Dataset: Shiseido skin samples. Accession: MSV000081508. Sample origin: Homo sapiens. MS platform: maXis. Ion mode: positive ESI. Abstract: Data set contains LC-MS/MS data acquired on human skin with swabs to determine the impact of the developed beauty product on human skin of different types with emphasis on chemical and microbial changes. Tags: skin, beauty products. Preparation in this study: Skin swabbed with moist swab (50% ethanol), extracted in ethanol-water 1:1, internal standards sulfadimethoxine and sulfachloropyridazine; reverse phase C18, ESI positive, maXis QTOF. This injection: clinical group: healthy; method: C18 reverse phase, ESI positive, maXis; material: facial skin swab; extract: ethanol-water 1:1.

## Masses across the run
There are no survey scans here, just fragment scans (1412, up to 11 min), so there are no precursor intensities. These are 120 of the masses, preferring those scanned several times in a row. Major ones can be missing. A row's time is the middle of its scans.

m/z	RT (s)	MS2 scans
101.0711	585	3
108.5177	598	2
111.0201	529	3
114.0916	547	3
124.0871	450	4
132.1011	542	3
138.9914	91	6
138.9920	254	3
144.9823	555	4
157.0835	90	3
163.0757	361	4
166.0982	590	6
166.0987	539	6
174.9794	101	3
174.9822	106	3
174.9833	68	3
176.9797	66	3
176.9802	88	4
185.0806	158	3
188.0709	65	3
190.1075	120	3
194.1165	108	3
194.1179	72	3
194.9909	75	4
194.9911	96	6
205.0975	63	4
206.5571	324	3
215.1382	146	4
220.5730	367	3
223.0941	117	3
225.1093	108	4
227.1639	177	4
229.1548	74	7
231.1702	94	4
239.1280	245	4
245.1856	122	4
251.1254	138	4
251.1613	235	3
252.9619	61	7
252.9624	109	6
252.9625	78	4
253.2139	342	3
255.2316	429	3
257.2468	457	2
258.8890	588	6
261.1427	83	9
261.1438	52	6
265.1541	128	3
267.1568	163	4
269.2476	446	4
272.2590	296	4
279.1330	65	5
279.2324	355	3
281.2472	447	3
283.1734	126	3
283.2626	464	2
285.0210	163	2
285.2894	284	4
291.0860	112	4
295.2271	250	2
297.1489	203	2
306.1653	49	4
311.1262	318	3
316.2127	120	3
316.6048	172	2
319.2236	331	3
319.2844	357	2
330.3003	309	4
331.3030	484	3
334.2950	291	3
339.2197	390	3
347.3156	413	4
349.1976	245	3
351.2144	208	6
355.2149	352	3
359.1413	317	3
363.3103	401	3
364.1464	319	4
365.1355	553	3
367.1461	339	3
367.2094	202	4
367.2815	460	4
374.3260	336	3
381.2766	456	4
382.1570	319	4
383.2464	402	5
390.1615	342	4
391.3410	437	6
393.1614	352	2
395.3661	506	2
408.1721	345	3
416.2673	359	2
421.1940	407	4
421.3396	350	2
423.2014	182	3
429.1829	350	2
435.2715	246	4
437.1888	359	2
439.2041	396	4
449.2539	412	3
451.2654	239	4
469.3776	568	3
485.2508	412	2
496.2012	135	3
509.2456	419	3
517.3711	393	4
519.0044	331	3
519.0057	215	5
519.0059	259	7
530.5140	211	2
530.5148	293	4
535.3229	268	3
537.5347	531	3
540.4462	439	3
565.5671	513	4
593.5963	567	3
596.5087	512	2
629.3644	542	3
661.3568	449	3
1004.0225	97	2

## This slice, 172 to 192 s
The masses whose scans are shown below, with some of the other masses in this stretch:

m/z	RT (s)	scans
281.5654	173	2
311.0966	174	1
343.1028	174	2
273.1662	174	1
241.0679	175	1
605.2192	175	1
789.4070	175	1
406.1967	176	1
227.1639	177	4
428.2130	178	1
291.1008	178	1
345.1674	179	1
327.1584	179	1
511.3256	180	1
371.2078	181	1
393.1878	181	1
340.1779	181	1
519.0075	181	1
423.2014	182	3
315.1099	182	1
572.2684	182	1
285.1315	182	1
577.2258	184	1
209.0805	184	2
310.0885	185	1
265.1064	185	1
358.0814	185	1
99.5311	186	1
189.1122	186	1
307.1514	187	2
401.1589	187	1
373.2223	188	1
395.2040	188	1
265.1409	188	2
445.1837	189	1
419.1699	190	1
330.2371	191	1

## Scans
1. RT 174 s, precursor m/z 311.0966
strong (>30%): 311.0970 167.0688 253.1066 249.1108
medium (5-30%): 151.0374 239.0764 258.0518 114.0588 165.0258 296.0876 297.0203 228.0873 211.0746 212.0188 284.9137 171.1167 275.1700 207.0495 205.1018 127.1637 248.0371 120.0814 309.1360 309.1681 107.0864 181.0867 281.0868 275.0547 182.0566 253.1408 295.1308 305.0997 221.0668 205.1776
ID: Losses from the precursor: CH2O to 281.0868, C5H7NO3 to 182.0566. Low-mass fragments fit 107.0864 C8H11+.

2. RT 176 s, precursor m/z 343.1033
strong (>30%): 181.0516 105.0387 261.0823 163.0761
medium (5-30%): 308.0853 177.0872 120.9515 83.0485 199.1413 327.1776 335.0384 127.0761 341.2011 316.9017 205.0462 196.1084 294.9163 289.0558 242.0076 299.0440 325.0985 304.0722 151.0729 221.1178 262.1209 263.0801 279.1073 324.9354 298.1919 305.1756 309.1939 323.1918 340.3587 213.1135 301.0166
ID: Best ion formula, uncertain: C15H19O9+. This scan alone may not settle the call. Some main peaks are unassigned, so the spectrum may be mixed.

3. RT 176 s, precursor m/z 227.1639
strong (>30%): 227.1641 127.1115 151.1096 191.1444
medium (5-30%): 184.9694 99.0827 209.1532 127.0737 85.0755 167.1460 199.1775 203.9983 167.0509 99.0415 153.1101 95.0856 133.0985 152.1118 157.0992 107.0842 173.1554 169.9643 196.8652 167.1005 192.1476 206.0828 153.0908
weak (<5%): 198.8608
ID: Best ion formula, uncertain: C13H23O3+. Some main peaks are unassigned, so the spectrum may be mixed.

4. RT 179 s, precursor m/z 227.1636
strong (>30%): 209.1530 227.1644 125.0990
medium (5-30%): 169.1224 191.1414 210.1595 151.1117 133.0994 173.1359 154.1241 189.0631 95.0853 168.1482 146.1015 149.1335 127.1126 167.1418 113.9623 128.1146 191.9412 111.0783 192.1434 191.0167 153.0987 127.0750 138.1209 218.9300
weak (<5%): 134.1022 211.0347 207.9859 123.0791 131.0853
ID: Ion C13H23O3+, likely [M+H]+ of C13H22O3; structure open. Confidence 0.71.
Fragment ions:
m/z 95.0853 C7H11+ (loss of C6H12O3)
m/z 127.0750 C7H11O2+ (loss of C6H12O)
m/z 127.1126 C8H15O+ (loss of C5H8O2)
m/z 133.0994 C10H13+
m/z 149.1335 C11H17+ (loss of C2H6O3)
m/z 151.1117 C10H15O+ (loss of C3H8O2)
m/z 167.1418 C11H19O+ (loss of C2H4O2)
m/z 169.1224 C10H17O2+ (loss of C3H6O)
m/z 191.1414 C13H19O+ (loss of 2 H2O)
m/z 209.1530 C13H21O2+ (loss of H2O)
m/z 227.1644 C13H23O3+ precursor

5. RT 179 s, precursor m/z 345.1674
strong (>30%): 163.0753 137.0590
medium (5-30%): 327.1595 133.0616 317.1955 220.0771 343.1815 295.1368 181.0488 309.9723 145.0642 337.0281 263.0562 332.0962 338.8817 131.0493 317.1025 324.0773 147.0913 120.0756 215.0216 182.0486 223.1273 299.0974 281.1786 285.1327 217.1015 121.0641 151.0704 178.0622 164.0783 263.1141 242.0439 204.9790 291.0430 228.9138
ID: Ion C20H25O5+, likely [M+H]+ of C20H24O5; structure open.

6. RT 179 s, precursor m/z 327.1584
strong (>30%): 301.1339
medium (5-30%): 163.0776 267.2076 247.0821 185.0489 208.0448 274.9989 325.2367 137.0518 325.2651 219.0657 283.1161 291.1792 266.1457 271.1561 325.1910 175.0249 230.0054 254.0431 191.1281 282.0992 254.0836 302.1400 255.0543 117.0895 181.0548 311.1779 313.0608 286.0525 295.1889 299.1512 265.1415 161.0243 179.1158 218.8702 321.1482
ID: Losses from the precursor: HCl to 291.1792, C2H7N to 282.0992.

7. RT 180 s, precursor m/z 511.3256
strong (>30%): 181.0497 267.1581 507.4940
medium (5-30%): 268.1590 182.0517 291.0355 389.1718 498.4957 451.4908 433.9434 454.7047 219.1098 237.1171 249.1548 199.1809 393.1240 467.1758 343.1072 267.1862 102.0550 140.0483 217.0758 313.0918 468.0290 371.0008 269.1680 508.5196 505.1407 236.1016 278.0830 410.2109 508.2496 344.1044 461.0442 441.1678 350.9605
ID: Best ion formula, uncertain: C26H48NaO8+. This ion alone may not settle the call. Confidence 0.54.
Fragment ions:
m/z 181.0497 C9H9O4+
m/z 313.0918 C12H18NaO8+ (loss of C14H30)

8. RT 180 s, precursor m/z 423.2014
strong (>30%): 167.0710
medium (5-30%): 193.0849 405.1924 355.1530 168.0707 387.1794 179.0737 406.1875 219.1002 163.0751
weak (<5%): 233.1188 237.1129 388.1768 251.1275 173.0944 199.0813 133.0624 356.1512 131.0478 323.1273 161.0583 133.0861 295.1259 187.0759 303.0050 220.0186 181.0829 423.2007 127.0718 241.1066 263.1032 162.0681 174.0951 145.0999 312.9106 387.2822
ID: [M+H]+ of C22H30O8; best candidate, uncertain: 5,5'-Dimethoxysecoisolariciresinol, COc1cc(CC(CO)C(CO)Cc2cc(OC)c(O)c(OC)c2)cc(OC)c1O. Confidence 0.55. Likely class: Dibenzylbutane lignans.
Fragment ions:
m/z 163.0751 C10H11O2+
m/z 167.0710 C9H11O3+
m/z 193.0849 C11H13O3+
m/z 219.1002 C13H15O3+
m/z 233.1188 C14H17O3+ (loss of C8H14O5)
m/z 237.1129 C13H17O4+ (loss of C9H14O4)
m/z 355.1530 C21H23O5+
m/z 387.1794 C22H27O6+ (loss of 2 H2O)
m/z 405.1924 C22H29O7+ (loss of H2O)
m/z 423.2007 C22H31O8+ precursor
Candidates for C22H30O8 [M+H]+, with the chance of each:
55% 5,5'-Dimethoxysecoisolariciresinol, COc1cc(CC(CO)C(CO)Cc2cc(OC)c(O)c(OC)c2)cc(OC)c1O
45% other

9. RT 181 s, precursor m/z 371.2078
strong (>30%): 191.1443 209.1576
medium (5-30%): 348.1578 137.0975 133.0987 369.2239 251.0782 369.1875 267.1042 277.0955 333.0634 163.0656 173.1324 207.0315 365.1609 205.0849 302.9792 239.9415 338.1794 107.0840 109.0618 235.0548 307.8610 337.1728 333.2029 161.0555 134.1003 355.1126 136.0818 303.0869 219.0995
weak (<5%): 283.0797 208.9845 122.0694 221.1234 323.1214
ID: Best ion formula, uncertain: C19H31O7+.

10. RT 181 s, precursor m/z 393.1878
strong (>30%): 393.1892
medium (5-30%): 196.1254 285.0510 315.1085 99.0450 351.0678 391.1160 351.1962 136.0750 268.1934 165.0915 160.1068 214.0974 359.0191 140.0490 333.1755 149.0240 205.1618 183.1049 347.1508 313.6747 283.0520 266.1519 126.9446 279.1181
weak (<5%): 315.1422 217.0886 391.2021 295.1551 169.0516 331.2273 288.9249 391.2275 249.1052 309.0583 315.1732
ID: Best ion formula, uncertain: C19H30NaO7+. This ion alone may not settle the call.

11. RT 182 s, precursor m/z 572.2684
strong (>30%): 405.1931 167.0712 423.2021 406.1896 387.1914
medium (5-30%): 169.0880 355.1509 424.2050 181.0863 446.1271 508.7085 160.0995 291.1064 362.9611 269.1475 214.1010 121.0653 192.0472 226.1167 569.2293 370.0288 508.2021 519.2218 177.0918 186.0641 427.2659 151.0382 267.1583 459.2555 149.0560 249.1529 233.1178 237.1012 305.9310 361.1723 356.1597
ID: Best ion formula, uncertain: C27H42NO12+. This scan alone may not settle the call. Confidence 0.78.
Fragment ions:
m/z 121.0653 C8H9O+
m/z 151.0382 C8H7O3+
m/z 167.0712 C9H11O3+
m/z 177.0918 C11H13O2+
m/z 181.0863 C10H13O3+
m/z 233.1178 C14H17O3+
m/z 267.1583 C15H23O4+
m/z 291.1064 C12H19O8+
m/z 356.1597 C13H26NO10+
m/z 361.1723 C13H29O11+
m/z 423.2021 C22H31O8+ (loss of C5H11NO4)
m/z 427.2659 C23H39O7+ (loss of C4H3NO5)
m/z 446.1271 C18H24NO12+ (loss of C9H18)
m/z 459.2555 C23H39O9+ (loss of C4H3NO3)
m/z 519.2218 C27H35O10+ (loss of 2 H2O + NH3)

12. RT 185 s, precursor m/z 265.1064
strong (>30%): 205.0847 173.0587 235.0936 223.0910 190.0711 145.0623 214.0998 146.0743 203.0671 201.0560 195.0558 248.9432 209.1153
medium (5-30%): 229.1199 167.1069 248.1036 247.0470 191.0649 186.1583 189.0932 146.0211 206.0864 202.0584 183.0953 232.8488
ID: Best ion formula, uncertain: C14H17O5+.

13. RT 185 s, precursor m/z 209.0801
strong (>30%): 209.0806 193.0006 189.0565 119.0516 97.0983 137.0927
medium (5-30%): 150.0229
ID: Ion formula C11H13O4+; adduct and structure open. This scan alone may not settle the call. Some main peaks are unassigned, so the spectrum may be mixed.

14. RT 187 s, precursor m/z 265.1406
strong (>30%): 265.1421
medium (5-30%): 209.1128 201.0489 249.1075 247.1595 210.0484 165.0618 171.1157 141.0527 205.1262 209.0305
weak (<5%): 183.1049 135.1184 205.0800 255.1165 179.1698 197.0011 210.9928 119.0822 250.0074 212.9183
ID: Losses from the precursor: C6H10O4 to 119.0822. Low-mass fragments fit 135.1184 C10H15+.

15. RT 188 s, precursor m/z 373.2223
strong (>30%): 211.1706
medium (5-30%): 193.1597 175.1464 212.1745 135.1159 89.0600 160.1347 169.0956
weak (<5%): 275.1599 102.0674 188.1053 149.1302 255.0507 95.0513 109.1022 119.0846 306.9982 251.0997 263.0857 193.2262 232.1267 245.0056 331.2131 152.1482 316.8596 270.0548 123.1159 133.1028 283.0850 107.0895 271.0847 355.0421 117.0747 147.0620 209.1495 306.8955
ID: Tentatively CC1=C(CCC(C)OC2OC(CO)C(O)C(O)C2O)C(C)(C)CC(=O)C1 or a related isomer (C19H32O7, [M+H]+). Confidence 0.52. Likely class: Fatty Acyls. This scan alone may not settle the call.
Fragment ions:
m/z 89.0600 C4H9O2+
m/z 135.1159 C10H15+
m/z 175.1464 C13H19+ (loss of C6H14O7)
m/z 193.1597 C13H21O+ (loss of C6H12O6)
m/z 211.1706 C13H23O2+ (loss of C6H10O5)

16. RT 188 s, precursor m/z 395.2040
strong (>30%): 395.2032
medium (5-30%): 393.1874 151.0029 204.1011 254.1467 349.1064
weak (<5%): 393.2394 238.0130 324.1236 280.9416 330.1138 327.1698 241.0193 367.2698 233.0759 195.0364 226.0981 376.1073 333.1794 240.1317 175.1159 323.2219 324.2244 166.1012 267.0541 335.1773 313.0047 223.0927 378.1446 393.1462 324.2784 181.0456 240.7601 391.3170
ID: Elutes with scan 15, and together they fit one molecule, C19H32O7, as [M+H]+ there and [M+Na]+ here. The ion is then C19H32NaO7+.

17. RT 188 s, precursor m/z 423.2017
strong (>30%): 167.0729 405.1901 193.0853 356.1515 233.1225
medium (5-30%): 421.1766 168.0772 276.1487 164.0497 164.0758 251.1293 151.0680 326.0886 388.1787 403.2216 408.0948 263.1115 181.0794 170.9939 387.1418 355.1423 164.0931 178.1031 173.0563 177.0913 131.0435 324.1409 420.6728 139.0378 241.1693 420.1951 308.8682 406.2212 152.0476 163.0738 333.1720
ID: Losses from the precursor: H2O to 405.1901, C5H8 to 355.1423.

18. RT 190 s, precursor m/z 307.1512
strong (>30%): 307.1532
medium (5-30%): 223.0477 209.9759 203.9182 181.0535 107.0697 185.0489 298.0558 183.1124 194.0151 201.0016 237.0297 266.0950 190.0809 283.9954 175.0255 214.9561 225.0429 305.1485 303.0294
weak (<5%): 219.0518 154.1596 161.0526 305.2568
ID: Low-mass fragments fit 154.1596 C10H20N+, 107.0697 C4H11O3+.

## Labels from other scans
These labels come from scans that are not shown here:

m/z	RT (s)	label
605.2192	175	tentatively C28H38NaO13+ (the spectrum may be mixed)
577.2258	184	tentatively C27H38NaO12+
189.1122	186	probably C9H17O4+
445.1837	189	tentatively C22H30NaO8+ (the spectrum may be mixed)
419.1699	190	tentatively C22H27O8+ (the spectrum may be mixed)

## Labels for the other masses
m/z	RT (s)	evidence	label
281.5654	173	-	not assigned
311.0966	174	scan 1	not assigned
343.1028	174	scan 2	tentatively C15H19O9+ (the spectrum may be mixed)
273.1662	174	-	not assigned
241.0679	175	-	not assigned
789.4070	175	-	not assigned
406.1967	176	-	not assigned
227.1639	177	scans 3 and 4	probably C13H22O3 [M+H]+
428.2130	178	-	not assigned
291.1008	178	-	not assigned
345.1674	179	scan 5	probably C20H24O5 [M+H]+
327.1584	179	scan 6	not assigned
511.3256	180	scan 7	tentatively C26H48NaO8+
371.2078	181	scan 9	tentatively C19H31O7+
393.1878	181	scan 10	tentatively C19H30NaO7+
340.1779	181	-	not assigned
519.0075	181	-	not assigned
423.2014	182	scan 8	tentatively 5,5'-Dimethoxysecoisolariciresinol, C22H30O8 [M+H]+
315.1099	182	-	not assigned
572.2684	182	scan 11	tentatively C27H42NO12+
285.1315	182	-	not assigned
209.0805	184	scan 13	probably C11H13O4+ (the spectrum may be mixed)
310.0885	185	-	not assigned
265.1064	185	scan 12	tentatively C14H17O5+
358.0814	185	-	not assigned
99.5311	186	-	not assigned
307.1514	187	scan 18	not assigned
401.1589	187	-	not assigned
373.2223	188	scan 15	tentatively CC1=C(CCC(C)OC2OC(CO)C(O)C(O)C2O)C(C)(C)CC(=O)C1 or an isomer, C19H32O7 [M+H]+
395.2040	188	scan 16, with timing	probably [M+Na]+ of the molecule that gives 373.2223 (C19H32O7)
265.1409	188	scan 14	not assigned
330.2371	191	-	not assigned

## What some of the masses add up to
- At 188 s, 2 masses probably come from one molecule, tentatively CC1=C(CCC(C)OC2OC(CO)C(O)C(O)C2O)C(C)(C)CC(=O)C1 or an isomer (C19H32O7): 373.2223 [M+H]+ and 395.2040 [M+Na]+.